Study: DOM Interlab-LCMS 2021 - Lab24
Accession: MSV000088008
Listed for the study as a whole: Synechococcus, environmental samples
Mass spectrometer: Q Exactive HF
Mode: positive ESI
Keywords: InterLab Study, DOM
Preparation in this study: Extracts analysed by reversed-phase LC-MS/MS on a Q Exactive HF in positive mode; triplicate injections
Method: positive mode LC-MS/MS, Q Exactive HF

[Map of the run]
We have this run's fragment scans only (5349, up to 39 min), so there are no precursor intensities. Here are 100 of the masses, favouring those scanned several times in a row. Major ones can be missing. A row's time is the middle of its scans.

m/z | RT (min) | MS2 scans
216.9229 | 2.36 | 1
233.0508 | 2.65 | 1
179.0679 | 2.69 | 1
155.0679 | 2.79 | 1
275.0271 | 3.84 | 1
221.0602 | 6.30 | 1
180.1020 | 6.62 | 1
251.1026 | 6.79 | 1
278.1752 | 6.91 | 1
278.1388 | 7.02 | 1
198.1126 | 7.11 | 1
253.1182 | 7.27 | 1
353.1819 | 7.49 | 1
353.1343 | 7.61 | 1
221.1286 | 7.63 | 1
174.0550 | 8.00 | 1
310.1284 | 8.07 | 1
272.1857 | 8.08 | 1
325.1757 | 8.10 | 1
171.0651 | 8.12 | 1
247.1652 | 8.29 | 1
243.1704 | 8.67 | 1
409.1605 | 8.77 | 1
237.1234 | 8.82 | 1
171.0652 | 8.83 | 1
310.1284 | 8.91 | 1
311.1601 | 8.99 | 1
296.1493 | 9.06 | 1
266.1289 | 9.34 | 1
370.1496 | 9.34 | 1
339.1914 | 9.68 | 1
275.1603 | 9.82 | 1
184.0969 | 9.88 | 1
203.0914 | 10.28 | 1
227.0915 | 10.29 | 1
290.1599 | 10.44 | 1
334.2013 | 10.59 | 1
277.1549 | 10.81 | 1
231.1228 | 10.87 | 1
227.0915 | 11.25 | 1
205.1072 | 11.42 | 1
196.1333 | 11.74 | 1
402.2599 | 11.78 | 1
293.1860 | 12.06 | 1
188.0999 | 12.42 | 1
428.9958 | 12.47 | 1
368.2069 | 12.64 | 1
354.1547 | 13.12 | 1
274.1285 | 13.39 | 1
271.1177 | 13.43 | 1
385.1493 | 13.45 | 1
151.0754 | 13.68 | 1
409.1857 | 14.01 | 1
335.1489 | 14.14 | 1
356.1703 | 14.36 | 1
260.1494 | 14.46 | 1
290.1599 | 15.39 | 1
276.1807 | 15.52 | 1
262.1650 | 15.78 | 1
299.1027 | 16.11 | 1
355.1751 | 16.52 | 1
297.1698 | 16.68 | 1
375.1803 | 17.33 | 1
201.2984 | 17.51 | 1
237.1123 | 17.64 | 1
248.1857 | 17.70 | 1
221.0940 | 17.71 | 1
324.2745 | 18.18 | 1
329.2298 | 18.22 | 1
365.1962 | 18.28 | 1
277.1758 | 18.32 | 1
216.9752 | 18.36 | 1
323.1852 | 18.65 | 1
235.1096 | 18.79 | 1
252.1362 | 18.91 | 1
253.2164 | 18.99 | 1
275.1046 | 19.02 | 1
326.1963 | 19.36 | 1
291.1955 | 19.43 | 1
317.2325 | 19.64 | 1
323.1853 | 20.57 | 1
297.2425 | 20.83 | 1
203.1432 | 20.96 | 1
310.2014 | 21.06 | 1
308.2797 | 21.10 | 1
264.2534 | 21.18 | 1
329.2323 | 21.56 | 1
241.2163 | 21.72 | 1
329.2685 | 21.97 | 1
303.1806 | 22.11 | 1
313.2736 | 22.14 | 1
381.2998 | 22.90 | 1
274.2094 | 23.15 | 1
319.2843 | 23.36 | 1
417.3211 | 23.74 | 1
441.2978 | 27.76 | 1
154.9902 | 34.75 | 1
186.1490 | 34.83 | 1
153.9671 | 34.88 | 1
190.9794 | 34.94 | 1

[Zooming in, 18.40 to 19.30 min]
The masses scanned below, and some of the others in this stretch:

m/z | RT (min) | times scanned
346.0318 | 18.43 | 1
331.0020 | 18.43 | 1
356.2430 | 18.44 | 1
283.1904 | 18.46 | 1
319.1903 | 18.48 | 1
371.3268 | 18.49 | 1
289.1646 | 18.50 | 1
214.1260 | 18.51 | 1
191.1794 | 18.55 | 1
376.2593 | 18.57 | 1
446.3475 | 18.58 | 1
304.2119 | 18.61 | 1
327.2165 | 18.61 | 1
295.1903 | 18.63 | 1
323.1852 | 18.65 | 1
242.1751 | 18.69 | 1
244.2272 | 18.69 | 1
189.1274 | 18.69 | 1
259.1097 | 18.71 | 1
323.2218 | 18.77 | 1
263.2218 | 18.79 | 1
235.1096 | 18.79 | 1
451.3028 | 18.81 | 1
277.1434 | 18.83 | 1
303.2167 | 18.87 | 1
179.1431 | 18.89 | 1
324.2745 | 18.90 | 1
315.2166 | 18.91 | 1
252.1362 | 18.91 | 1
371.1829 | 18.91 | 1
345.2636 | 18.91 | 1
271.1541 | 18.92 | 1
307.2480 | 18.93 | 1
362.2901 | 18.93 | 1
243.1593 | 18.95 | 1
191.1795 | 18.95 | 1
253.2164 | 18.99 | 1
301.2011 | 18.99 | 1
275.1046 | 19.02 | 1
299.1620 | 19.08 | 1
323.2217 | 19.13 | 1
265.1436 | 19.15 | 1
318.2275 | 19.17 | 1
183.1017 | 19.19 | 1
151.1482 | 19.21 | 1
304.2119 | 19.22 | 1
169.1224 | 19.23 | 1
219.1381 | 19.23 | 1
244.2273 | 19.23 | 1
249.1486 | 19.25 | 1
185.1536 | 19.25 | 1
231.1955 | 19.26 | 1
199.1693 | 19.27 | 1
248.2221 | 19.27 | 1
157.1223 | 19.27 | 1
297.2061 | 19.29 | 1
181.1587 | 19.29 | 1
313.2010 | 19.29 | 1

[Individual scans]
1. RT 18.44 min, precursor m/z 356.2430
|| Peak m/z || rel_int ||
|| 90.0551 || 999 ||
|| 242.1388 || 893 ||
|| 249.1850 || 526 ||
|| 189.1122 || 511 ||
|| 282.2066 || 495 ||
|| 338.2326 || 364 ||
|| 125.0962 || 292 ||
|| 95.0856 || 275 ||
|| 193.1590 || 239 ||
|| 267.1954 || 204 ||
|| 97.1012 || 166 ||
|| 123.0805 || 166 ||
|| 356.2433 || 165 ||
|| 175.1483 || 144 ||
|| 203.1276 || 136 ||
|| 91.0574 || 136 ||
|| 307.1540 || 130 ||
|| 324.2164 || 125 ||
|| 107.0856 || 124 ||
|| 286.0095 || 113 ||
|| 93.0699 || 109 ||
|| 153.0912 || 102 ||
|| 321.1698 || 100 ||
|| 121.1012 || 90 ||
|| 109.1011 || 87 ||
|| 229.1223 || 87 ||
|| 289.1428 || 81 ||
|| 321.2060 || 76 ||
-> Ion C19H34NO5+, likely [M+H]+ of C19H33NO5; structure open.
Peak formulas, by exact mass:
90.0551 C3H8NO2+
93.0699 C7H9+
95.0856 C7H11+
97.1012 C7H13+
107.0856 C8H11+
109.1011 C8H13+
121.1012 C9H13+
123.0805 C8H11O+
125.0962 C8H13O+
153.0912 C9H13O2+
175.1483 C13H19+
189.1122 C9H17O4+
193.1590 C13H21O+
203.1276 C10H19O4+
242.1388 C12H20NO4+
249.1850 C16H25O2+
267.1954 C16H27O3+
282.2066 C16H28NO3+
321.2060 C19H29O4+
324.2164 C18H30NO4+
338.2326 C19H32NO4+
356.2433 precursor

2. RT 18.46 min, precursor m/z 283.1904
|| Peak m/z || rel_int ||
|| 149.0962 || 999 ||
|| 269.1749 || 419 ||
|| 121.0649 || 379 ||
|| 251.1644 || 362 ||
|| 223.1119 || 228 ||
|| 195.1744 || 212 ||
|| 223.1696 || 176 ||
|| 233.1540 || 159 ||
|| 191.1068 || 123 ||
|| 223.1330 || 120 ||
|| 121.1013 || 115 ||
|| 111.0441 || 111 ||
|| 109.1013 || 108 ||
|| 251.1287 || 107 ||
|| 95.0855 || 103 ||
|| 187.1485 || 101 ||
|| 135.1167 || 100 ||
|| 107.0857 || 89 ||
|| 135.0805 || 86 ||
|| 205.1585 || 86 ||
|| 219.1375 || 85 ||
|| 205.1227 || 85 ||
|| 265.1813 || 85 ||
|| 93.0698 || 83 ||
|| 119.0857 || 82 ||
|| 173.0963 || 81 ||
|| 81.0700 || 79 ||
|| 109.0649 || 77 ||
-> Ion C16H27O4+, likely [M+H]+ of C16H26O4; structure open.
Peak formulas, by exact mass:
81.0700 C6H9+
93.0698 C7H9+
95.0855 C7H11+
107.0857 C8H11+
109.0649 C7H9O+
109.1013 C8H13+
111.0441 C6H7O2+
119.0857 C9H11+
121.0649 C8H9O+
121.1013 C9H13+
135.0805 C9H11O+
135.1167 C10H15+
149.0962 C10H13O+
187.1485 C14H19+
195.1744 C13H23O+
205.1227 C13H17O2+
205.1585 C14H21O+
219.1375 C14H19O2+
223.1330 C13H19O3+
223.1696 C14H23O2+
233.1540 C15H21O2+
251.1644 C15H23O3+
269.1749 C15H25O4+

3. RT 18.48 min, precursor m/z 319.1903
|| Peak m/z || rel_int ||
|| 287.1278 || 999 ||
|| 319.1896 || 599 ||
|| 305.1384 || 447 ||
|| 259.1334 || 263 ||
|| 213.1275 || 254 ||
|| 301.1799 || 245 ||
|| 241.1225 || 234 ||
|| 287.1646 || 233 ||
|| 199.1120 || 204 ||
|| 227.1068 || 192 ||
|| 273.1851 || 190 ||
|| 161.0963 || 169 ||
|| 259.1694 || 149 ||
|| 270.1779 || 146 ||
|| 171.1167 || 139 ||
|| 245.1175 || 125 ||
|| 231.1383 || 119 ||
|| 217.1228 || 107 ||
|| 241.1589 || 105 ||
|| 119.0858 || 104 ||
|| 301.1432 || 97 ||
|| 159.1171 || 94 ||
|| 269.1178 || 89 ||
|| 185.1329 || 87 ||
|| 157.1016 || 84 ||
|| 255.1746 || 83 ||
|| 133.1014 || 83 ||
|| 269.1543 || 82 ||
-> Composition C19H27O4+; not identified further.
Peak formulas, by exact mass:
119.0858 C9H11+
133.1014 C10H13+
157.1016 C12H13+
159.1171 C12H15+
161.0963 C11H13O+
171.1167 C13H15+
185.1329 C14H17+
199.1120 C14H15O+
213.1275 C15H17O+
217.1228 C14H17O2+
231.1383 C15H19O2+
241.1225 C16H17O2+
241.1589 C17H21O+
245.1175 C15H17O3+
255.1746 C18H23O+
259.1334 C16H19O3+
259.1694 C17H23O2+
269.1543 C18H21O2+
273.1851 C18H25O2+
287.1646 C18H23O3+
301.1799 C19H25O3+
319.1896 precursor

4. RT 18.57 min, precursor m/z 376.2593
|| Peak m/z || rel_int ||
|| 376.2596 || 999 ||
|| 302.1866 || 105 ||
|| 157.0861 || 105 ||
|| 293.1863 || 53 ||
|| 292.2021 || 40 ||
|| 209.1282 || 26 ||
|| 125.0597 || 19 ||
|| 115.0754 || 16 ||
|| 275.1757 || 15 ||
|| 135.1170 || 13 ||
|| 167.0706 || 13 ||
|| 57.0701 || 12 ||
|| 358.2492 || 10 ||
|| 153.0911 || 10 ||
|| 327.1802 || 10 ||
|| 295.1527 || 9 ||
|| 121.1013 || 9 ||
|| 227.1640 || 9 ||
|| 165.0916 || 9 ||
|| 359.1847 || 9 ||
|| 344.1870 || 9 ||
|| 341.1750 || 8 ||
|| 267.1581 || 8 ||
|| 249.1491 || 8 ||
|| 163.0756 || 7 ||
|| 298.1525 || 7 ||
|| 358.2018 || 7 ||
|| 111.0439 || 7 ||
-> Tentatively CC(C)(C)C(=O)Nc1cc(NC(=O)C(C)(C)C)cc(NC(=O)C(C)(C)C)c1 or a related isomer (C21H33N3O3, [M+H]+).
Structure candidates for C21H33N3O3 [M+H]+, most likely first:
CC(C)(C)C(=O)Nc1cc(NC(=O)C(C)(C)C)cc(NC(=O)C(C)(C)C)c1: 15%
something else: 85%
Peak formulas, by exact mass:
57.0701 C4H9+
111.0439 C6H7O2+
115.0754 C6H11O2+
121.1013 C9H13+
125.0597 C7H9O2+
135.1170 C10H15+
153.0911 C9H13O2+
157.0861 C8H13O3+
163.0756 C10H11O2+
165.0916 C10H13O2+
167.0706 C9H11O3+
209.1282 C11H17N2O2+
227.1640 C13H23O3+
249.1491 C15H21O3+
275.1757 C16H23N2O2+
292.2021 C16H26N3O2+
293.1863 C16H25N2O3+
302.1866 C17H24N3O2+
358.2492 C21H32N3O2+
376.2596 precursor

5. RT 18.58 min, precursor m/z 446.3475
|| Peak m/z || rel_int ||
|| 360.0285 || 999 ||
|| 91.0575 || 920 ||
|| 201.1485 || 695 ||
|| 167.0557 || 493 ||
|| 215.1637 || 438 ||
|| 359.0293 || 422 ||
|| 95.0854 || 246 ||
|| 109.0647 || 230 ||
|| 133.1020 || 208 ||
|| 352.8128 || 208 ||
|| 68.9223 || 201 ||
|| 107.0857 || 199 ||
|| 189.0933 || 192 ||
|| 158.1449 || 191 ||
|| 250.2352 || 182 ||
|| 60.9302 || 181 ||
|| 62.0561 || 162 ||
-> Composition C24H48NO6+; not identified further. Another ion of the same compound would help confirm this.

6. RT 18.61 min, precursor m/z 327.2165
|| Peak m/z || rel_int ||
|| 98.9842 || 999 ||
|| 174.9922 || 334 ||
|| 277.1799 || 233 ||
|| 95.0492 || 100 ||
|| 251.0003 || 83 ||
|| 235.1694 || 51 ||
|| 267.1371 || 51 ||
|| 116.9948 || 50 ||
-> Best ion formula, uncertain: C18H31O5+. The call may need more than this one scan. Some main peaks are unassigned, so the spectrum may be mixed.

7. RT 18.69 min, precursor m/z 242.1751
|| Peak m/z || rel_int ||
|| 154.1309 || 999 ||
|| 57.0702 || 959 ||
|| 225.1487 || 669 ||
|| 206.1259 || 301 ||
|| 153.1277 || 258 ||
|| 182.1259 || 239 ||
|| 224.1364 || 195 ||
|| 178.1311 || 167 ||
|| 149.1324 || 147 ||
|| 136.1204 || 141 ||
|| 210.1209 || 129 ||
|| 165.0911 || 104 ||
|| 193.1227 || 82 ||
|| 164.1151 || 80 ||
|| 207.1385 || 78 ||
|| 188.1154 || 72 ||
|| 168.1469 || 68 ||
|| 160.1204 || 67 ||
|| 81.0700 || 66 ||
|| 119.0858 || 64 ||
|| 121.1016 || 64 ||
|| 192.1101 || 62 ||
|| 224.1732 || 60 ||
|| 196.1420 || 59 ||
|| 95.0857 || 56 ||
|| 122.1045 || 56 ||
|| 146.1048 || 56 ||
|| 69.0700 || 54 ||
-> Ion C13H24NO3+, likely [M+NH4]+ of C13H20O3; structure open.

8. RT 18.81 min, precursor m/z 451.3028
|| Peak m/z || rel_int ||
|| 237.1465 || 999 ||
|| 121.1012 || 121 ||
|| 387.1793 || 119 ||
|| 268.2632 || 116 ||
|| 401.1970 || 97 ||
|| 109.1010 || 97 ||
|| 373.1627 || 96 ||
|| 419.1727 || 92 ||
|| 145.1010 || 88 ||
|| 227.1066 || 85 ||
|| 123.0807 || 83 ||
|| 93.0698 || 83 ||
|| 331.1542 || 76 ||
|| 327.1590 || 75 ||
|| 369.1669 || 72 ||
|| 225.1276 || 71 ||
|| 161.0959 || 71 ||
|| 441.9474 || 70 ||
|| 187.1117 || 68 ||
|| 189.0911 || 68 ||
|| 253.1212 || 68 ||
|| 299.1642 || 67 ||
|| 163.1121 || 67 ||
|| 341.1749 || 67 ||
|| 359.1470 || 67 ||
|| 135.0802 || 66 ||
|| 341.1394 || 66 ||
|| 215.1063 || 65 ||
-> Best ion formula, uncertain: C24H44NaO6+.
Peak formulas, by exact mass:
93.0698 C7H9+
109.1010 C8H13+
121.1012 C9H13+
123.0807 C8H11O+
135.0802 C9H11O+
145.1010 C11H13+
161.0959 C11H13O+
163.1121 C11H15O+
187.1117 C13H15O+
189.0911 C12H13O2+
215.1063 C14H15O2+
225.1276 C16H17O+
237.1465 C12H22NaO3+

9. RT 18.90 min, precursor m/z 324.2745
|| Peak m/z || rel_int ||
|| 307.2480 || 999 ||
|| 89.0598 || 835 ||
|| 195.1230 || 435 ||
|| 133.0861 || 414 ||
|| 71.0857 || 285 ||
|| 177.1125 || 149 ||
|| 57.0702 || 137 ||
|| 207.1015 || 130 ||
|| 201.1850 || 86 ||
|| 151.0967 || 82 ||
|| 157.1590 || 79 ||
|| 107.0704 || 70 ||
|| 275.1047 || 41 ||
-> Tentatively CCCCCCCCOCCOCCOCCOCCO (C16H34O5, [M+NH4]+). Class: Organooxygen compounds.
Structure candidates for C16H34O5 [M+NH4]+, most likely first:
CCCCCCCCOCCOCCOCCOCCO: 68%
something else: 32%
Peak formulas, by exact mass:
57.0702 C4H9+
71.0857 C5H11+
89.0598 C4H9O2+
107.0704 C4H11O3+
133.0861 C6H13O3+
151.0967 C6H15O4+
157.1590 C10H21O+
177.1125 C8H17O4+
195.1230 C8H19O5+
307.2480 C16H35O5+

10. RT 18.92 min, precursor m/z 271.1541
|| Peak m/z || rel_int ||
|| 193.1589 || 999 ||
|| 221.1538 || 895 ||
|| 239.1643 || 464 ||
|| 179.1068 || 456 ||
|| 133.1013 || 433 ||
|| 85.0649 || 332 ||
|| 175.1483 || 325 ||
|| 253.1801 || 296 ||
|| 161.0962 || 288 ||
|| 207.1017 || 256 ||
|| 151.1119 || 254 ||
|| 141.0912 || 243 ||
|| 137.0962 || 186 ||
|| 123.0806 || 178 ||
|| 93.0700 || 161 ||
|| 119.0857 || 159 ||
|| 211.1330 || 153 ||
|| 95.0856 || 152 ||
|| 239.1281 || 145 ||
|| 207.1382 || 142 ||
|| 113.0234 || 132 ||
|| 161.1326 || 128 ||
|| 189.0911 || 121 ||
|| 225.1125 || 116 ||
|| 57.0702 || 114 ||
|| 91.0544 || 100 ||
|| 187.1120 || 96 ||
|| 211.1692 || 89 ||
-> Ion C14H23O5+, likely [M+H]+ of C14H22O5; structure open.
Peak formulas, by exact mass:
57.0702 C4H9+
85.0649 C5H9O+
91.0544 C7H7+
93.0700 C7H9+
95.0856 C7H11+
113.0234 C5H5O3+
119.0857 C9H11+
123.0806 C8H11O+
133.1013 C10H13+
137.0962 C9H13O+
141.0912 C8H13O2+
151.1119 C10H15O+
161.0962 C11H13O+
161.1326 C12H17+
175.1483 C13H19+
179.1068 C11H15O2+
187.1120 C13H15O+
189.0911 C12H13O2+
193.1589 C13H21O+
207.1017 C12H15O3+
207.1382 C13H19O2+
211.1330 C12H19O3+
225.1125 C12H17O4+
239.1281 C13H19O4+

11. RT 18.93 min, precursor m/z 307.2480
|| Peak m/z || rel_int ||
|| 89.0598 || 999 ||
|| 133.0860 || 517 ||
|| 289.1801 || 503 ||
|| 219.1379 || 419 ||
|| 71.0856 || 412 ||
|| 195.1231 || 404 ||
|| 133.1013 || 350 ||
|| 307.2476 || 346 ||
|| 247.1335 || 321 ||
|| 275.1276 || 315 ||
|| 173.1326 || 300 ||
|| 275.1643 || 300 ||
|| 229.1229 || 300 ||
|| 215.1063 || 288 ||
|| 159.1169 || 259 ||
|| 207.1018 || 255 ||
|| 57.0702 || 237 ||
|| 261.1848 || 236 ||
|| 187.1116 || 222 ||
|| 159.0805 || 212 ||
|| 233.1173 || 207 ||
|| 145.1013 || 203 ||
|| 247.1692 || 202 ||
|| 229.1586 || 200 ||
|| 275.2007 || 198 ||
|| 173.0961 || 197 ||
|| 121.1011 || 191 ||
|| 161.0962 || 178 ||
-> Comes out with scan 9, and the two masses fit one molecule, C16H34O5, as [M+NH4]+ there and [M+H]+ here. So this ion is probably C16H35O5+.

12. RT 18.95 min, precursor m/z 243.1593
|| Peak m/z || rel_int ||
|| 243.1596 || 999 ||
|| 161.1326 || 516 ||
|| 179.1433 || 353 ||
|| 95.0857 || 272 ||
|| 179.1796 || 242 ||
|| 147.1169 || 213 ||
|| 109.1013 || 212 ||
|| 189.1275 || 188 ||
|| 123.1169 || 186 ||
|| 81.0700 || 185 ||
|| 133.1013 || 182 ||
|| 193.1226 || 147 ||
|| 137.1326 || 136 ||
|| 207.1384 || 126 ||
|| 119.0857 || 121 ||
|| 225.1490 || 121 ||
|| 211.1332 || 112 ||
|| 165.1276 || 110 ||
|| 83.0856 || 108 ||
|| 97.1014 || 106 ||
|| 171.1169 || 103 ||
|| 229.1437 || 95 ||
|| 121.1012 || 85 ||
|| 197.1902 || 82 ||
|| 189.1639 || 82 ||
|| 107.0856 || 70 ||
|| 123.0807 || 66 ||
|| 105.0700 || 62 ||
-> Ion C13H23O4+, likely [M+H]+ of C13H22O4; structure open.
Peak formulas, by exact mass:
81.0700 C6H9+
83.0856 C6H11+
95.0857 C7H11+
97.1014 C7H13+
105.0700 C8H9+
107.0856 C8H11+
109.1013 C8H13+
119.0857 C9H11+
121.1012 C9H13+
123.0807 C8H11O+
123.1169 C9H15+
133.1013 C10H13+
137.1326 C10H17+
147.1169 C11H15+
161.1326 C12H17+
165.1276 C11H17O+
171.1169 C13H15+
179.1433 C12H19O+
189.1275 C13H17O+
193.1226 C12H17O2+
207.1384 C13H19O2+
211.1332 C12H19O3+
225.1490 C13H21O3+
229.1437 C12H21O4+
243.1596 precursor

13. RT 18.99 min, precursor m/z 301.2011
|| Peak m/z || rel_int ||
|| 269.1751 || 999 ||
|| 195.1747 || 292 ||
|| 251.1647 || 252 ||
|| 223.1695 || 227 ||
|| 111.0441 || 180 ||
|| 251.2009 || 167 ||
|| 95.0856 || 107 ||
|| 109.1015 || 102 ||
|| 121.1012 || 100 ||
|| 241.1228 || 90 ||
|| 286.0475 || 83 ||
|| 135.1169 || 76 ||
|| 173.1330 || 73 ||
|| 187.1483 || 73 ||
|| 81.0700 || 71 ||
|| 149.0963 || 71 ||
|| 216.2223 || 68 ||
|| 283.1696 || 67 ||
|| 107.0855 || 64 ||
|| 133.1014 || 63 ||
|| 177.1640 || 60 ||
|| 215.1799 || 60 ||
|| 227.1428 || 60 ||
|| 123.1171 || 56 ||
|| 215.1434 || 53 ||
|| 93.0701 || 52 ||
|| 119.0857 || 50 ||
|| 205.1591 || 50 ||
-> Ion C16H29O5+, likely [M+H]+ of C16H28O5; structure open.
Peak formulas, by exact mass:
81.0700 C6H9+
93.0701 C7H9+
95.0856 C7H11+
107.0855 C8H11+
109.1015 C8H13+
111.0441 C6H7O2+
119.0857 C9H11+
121.1012 C9H13+
123.1171 C9H15+
133.1014 C10H13+
135.1169 C10H15+
149.0963 C10H13O+
173.1330 C13H17+
177.1640 C13H21+
187.1483 C14H19+
195.1747 C13H23O+
205.1591 C14H21O+
215.1434 C15H19O+
223.1695 C14H23O2+
251.1647 C15H23O3+
269.1751 C15H25O4+

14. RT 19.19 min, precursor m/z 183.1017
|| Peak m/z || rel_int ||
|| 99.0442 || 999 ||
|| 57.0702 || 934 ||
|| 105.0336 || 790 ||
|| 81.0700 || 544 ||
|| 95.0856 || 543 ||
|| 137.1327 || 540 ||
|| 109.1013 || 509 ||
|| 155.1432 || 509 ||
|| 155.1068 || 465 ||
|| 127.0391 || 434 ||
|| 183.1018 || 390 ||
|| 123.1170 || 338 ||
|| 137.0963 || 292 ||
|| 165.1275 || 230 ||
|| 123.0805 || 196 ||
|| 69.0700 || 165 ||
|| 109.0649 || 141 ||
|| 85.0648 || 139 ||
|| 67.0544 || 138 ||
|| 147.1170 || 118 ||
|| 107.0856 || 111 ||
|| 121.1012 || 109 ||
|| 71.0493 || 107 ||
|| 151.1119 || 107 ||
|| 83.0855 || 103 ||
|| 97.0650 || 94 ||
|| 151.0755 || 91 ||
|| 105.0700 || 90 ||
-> Ion C10H15O3+, likely [M+H]+ of C10H14O3; structure open.
Peak formulas, by exact mass:
57.0702 C4H9+
67.0544 C5H7+
69.0700 C5H9+
71.0493 C4H7O+
81.0700 C6H9+
83.0855 C6H11+
85.0648 C5H9O+
95.0856 C7H11+
97.0650 C6H9O+
99.0442 C5H7O2+
105.0336 C7H5O+
105.0700 C8H9+
107.0856 C8H11+
109.0649 C7H9O+
109.1013 C8H13+
121.1012 C9H13+
123.0805 C8H11O+
127.0391 C6H7O3+
137.0963 C9H13O+
151.0755 C9H11O2+
155.1068 C9H15O2+
183.1018 precursor

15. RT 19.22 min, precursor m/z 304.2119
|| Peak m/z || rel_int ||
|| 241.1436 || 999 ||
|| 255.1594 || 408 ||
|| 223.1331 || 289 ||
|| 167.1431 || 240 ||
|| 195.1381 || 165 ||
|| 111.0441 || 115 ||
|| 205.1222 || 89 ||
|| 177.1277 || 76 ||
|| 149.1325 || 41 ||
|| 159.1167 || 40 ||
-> Ion C15H30NO5+, likely [M+NH4]+ of C15H26O5; structure open.
Peak formulas, by exact mass:
111.0441 C6H7O2+
149.1325 C11H17+
159.1167 C12H15+
167.1431 C11H19O+
177.1277 C12H17O+
195.1381 C12H19O2+
205.1222 C13H17O2+
223.1331 C13H19O3+
241.1436 C13H21O4+
255.1594 C14H23O4+

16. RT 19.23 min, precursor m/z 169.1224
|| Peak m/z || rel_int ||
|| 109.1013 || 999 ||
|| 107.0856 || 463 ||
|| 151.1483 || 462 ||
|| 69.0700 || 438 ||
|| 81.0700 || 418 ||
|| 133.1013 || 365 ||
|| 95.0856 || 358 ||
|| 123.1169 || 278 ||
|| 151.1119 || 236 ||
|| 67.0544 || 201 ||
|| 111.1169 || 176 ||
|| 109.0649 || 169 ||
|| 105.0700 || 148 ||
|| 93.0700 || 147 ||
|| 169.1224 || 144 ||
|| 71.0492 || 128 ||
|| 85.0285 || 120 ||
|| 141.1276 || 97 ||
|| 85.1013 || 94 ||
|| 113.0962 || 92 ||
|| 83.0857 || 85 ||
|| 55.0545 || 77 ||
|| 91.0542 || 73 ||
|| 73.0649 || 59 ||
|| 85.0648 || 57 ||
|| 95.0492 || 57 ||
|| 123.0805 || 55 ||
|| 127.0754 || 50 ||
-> Ion C10H17O2+, likely [M+H]+ of C10H16O2; structure open.
Structure candidates for C10H16O2 [M+H]+, most likely first:
Chrysanthemic acid, CC(C)=CC1C(C(=O)O)C1(C)C: 8%
Geranic acid, CC(C)=CCCC(C)=CC(=O)O: 8%
jasmolactone, CC=CCCC1CCCC(=O)O1: 6%
something else: 78%
Peak formulas, by exact mass:
55.0545 C4H7+
67.0544 C5H7+
69.0700 C5H9+
71.0492 C4H7O+
73.0649 C4H9O+
81.0700 C6H9+
83.0857 C6H11+
85.0285 C4H5O2+
85.0648 C5H9O+
85.1013 C6H13+
91.0542 C7H7+
93.0700 C7H9+
95.0492 C6H7O+
95.0856 C7H11+
105.0700 C8H9+
107.0856 C8H11+
109.0649 C7H9O+
109.1013 C8H13+
111.1169 C8H15+
113.0962 C7H13O+
123.0805 C8H11O+
123.1169 C9H15+
127.0754 C7H11O2+
133.1013 C10H13+
141.1276 C9H17O+
151.1119 C10H15O+
169.1224 precursor

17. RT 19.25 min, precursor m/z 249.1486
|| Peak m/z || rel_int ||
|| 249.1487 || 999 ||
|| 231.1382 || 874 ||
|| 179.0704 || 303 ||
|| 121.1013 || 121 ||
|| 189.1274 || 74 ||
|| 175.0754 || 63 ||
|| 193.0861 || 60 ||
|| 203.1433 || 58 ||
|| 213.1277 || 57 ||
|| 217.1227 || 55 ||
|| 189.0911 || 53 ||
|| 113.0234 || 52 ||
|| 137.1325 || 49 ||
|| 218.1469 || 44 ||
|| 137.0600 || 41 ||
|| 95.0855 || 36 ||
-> Ion C15H21O3+, likely [M+H]+ of C15H20O3; structure open.
Peak formulas, by exact mass:
95.0855 C7H11+
113.0234 C5H5O3+
121.1013 C9H13+
137.0600 C8H9O2+
137.1325 C10H17+
175.0754 C11H11O2+
179.0704 C10H11O3+
189.0911 C12H13O2+
189.1274 C13H17O+
193.0861 C11H13O3+
203.1433 C14H19O+
213.1277 C15H17O+
217.1227 C14H17O2+
231.1382 C15H19O2+
249.1487 precursor

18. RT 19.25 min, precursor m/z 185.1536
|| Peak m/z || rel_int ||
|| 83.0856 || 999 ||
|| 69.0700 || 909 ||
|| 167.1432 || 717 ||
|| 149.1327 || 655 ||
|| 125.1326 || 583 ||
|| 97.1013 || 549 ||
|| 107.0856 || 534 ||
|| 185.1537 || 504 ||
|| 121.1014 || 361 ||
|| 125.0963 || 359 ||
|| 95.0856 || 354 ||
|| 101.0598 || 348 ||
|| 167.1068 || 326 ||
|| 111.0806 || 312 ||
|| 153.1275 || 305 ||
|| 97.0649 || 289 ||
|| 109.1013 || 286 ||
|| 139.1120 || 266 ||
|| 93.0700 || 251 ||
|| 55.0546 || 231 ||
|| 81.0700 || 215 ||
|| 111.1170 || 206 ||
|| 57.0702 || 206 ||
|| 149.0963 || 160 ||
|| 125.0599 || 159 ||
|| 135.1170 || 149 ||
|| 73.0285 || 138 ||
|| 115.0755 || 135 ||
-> Composition C11H21O2+; not identified further.
Peak formulas, by exact mass:
55.0546 C4H7+
57.0702 C4H9+
69.0700 C5H9+
73.0285 C3H5O2+
81.0700 C6H9+
83.0856 C6H11+
93.0700 C7H9+
95.0856 C7H11+
97.0649 C6H9O+
97.1013 C7H13+
101.0598 C5H9O2+
107.0856 C8H11+
109.1013 C8H13+
111.0806 C7H11O+
111.1170 C8H15+
115.0755 C6H11O2+
121.1014 C9H13+
125.0963 C8H13O+
125.1326 C9H17+
135.1170 C10H15+
139.1120 C9H15O+
149.1327 C11H17+
153.1275 C10H17O+
167.1432 C11H19O+
185.1537 precursor

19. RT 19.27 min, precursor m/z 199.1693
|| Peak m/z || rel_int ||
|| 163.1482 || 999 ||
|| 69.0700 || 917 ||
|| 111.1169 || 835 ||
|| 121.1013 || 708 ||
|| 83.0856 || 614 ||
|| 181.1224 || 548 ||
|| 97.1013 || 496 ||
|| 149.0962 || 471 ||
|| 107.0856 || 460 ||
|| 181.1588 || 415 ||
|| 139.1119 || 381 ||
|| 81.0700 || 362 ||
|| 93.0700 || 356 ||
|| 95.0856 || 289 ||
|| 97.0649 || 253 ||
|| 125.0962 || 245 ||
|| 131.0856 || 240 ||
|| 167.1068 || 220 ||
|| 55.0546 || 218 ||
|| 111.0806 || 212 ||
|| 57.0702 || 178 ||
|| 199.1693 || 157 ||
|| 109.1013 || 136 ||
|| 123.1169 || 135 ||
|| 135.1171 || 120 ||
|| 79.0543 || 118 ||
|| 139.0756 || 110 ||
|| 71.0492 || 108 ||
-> Composition C12H23O2+; not identified further.
Peak formulas, by exact mass:
55.0546 C4H7+
57.0702 C4H9+
69.0700 C5H9+
71.0492 C4H7O+
79.0543 C6H7+
81.0700 C6H9+
83.0856 C6H11+
93.0700 C7H9+
95.0856 C7H11+
97.0649 C6H9O+
97.1013 C7H13+
107.0856 C8H11+
109.1013 C8H13+
111.0806 C7H11O+
111.1169 C8H15+
121.1013 C9H13+
123.1169 C9H15+
125.0962 C8H13O+
135.1171 C10H15+
139.1119 C9H15O+
163.1482 C12H19+
181.1588 C12H21O+
199.1693 precursor

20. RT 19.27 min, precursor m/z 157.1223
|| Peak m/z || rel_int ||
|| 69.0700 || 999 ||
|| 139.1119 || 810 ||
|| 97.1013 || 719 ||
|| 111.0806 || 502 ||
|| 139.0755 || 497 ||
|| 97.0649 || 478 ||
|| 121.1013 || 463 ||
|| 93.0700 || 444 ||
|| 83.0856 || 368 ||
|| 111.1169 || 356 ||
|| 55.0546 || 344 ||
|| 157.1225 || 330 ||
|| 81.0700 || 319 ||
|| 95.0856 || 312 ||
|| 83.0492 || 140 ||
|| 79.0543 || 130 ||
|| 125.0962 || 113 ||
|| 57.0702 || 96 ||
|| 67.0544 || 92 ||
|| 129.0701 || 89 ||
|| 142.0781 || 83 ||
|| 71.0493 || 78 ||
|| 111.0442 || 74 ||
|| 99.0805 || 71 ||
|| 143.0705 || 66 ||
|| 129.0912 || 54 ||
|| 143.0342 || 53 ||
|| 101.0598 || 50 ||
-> Ion C9H17O2+, likely [M+H]+ of C9H16O2; structure open.
Structure candidates for C9H16O2 [M+H]+, most likely first:
Hept-trans-2-en-1-yl acetate, CCCCC=CCOC(C)=O: 3%
hex-2-en-1-yl propanoate, CCCC=CCOC(=O)CC: 3%
Delta-nonalactone, CCCCC1CCCC(=O)O1: 3%
Allyl hexanoate, C=CCOC(=O)CCCCC: 3%
something else: 88%
Peak formulas, by exact mass:
55.0546 C4H7+
57.0702 C4H9+
67.0544 C5H7+
69.0700 C5H9+
71.0493 C4H7O+
79.0543 C6H7+
81.0700 C6H9+
83.0492 C5H7O+
83.0856 C6H11+
93.0700 C7H9+
95.0856 C7H11+
97.0649 C6H9O+
97.1013 C7H13+
99.0805 C6H11O+
101.0598 C5H9O2+
111.0806 C7H11O+
111.1169 C8H15+
121.1013 C9H13+
125.0962 C8H13O+
129.0912 C7H13O2+
139.1119 C9H15O+
157.1225 precursor

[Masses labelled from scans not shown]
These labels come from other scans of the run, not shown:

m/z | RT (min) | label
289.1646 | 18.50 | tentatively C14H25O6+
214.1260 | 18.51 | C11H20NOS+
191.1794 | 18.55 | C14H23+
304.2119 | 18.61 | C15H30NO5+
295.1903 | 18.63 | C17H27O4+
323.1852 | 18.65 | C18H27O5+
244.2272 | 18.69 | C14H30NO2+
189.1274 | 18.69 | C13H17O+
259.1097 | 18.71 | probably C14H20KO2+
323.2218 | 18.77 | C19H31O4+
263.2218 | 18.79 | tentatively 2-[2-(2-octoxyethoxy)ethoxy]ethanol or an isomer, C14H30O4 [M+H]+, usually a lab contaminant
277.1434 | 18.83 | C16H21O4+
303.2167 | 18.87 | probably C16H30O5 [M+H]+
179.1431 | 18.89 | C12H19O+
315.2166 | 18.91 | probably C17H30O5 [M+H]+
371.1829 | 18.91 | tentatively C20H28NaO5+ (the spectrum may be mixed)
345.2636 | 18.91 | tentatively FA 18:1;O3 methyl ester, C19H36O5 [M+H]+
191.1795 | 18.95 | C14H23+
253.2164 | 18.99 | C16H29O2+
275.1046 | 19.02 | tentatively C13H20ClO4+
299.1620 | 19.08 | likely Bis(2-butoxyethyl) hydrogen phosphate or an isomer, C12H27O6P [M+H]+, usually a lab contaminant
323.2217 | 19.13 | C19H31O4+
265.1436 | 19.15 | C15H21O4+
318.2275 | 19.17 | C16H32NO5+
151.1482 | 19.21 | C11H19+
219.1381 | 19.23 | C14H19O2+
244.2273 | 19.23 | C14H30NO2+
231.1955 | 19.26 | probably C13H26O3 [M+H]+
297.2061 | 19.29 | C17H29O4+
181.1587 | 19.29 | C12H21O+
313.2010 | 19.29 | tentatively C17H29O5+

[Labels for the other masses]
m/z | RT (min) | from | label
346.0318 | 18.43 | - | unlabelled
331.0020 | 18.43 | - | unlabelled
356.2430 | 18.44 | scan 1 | probably C19H33NO5 [M+H]+
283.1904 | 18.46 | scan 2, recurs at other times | probably C16H26O4 [M+H]+ (perhaps background, or a peak's tail)
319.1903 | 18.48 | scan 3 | C19H27O4+
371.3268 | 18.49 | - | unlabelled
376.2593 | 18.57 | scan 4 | tentatively CC(C)(C)C(=O)Nc1cc(NC(=O)C(C)(C)C)cc(NC(=O)C(C)(C)C)c1 or an isomer, C21H33N3O3 [M+H]+, usually a lab contaminant
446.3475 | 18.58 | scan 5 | probably C24H48NO6+
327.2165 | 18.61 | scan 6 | tentatively C18H31O5+ (the spectrum may be mixed)
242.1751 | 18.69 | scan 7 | probably C13H20O3 [M+NH4]+
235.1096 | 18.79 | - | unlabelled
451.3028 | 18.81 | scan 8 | tentatively C24H44NaO6+
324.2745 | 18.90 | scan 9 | tentatively CCCCCCCCOCCOCCOCCOCCO, C16H34O5 [M+NH4]+, usually a lab contaminant
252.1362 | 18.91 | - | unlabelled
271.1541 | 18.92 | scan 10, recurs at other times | probably C14H22O5 [M+H]+ (perhaps background, or a peak's tail)
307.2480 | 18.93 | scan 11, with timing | probably [M+H]+ of the molecule that gives 324.2745 (tentatively CCCCCCCCOCCOCCOCCOCCO), usually a lab contaminant
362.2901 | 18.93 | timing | probably [M+NH4]+ of the molecule that gives 345.2636 (tentatively FA 18:1;O3 methyl ester)
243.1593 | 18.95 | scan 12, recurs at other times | probably C13H22O4 [M+H]+ (perhaps background, or a peak's tail)
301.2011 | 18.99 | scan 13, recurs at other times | probably C16H28O5 [M+H]+ (perhaps background, or a peak's tail)
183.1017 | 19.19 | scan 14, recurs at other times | probably C10H14O3 [M+H]+ (perhaps background, or a peak's tail)
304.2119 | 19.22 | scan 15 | probably C15H26O5 [M+NH4]+
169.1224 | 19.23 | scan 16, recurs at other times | probably C10H16O2 [M+H]+ (perhaps background, or a peak's tail)
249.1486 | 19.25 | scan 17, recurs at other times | probably C15H20O3 [M+H]+ (perhaps background, or a peak's tail)
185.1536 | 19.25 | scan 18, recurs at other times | C11H21O2+ (perhaps background, or a peak's tail)
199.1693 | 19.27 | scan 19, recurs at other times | C12H23O2+ (perhaps background, or a peak's tail)
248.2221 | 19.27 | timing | probably [M+NH4]+ of the molecule that gives 231.1955 (C13H26O3)
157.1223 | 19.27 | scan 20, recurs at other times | probably C9H16O2 [M+H]+ (perhaps background, or a peak's tail)

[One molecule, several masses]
- At 18.90 min, 2 masses probably come from one molecule, tentatively CCCCCCCCOCCOCCOCCOCCO (C16H34O5), usually a lab contaminant: 324.2745 [M+NH4]+ and 307.2480 [M+H]+.
- At 18.91 min, 2 masses probably come from one molecule, tentatively FA 18:1;O3 methyl ester (C19H36O5): 345.2636 [M+H]+ and 362.2901 [M+NH4]+.
- At 19.26 min, 2 masses probably come from one molecule, C13H26O3: 231.1955 [M+H]+ and 248.2221 [M+NH4]+.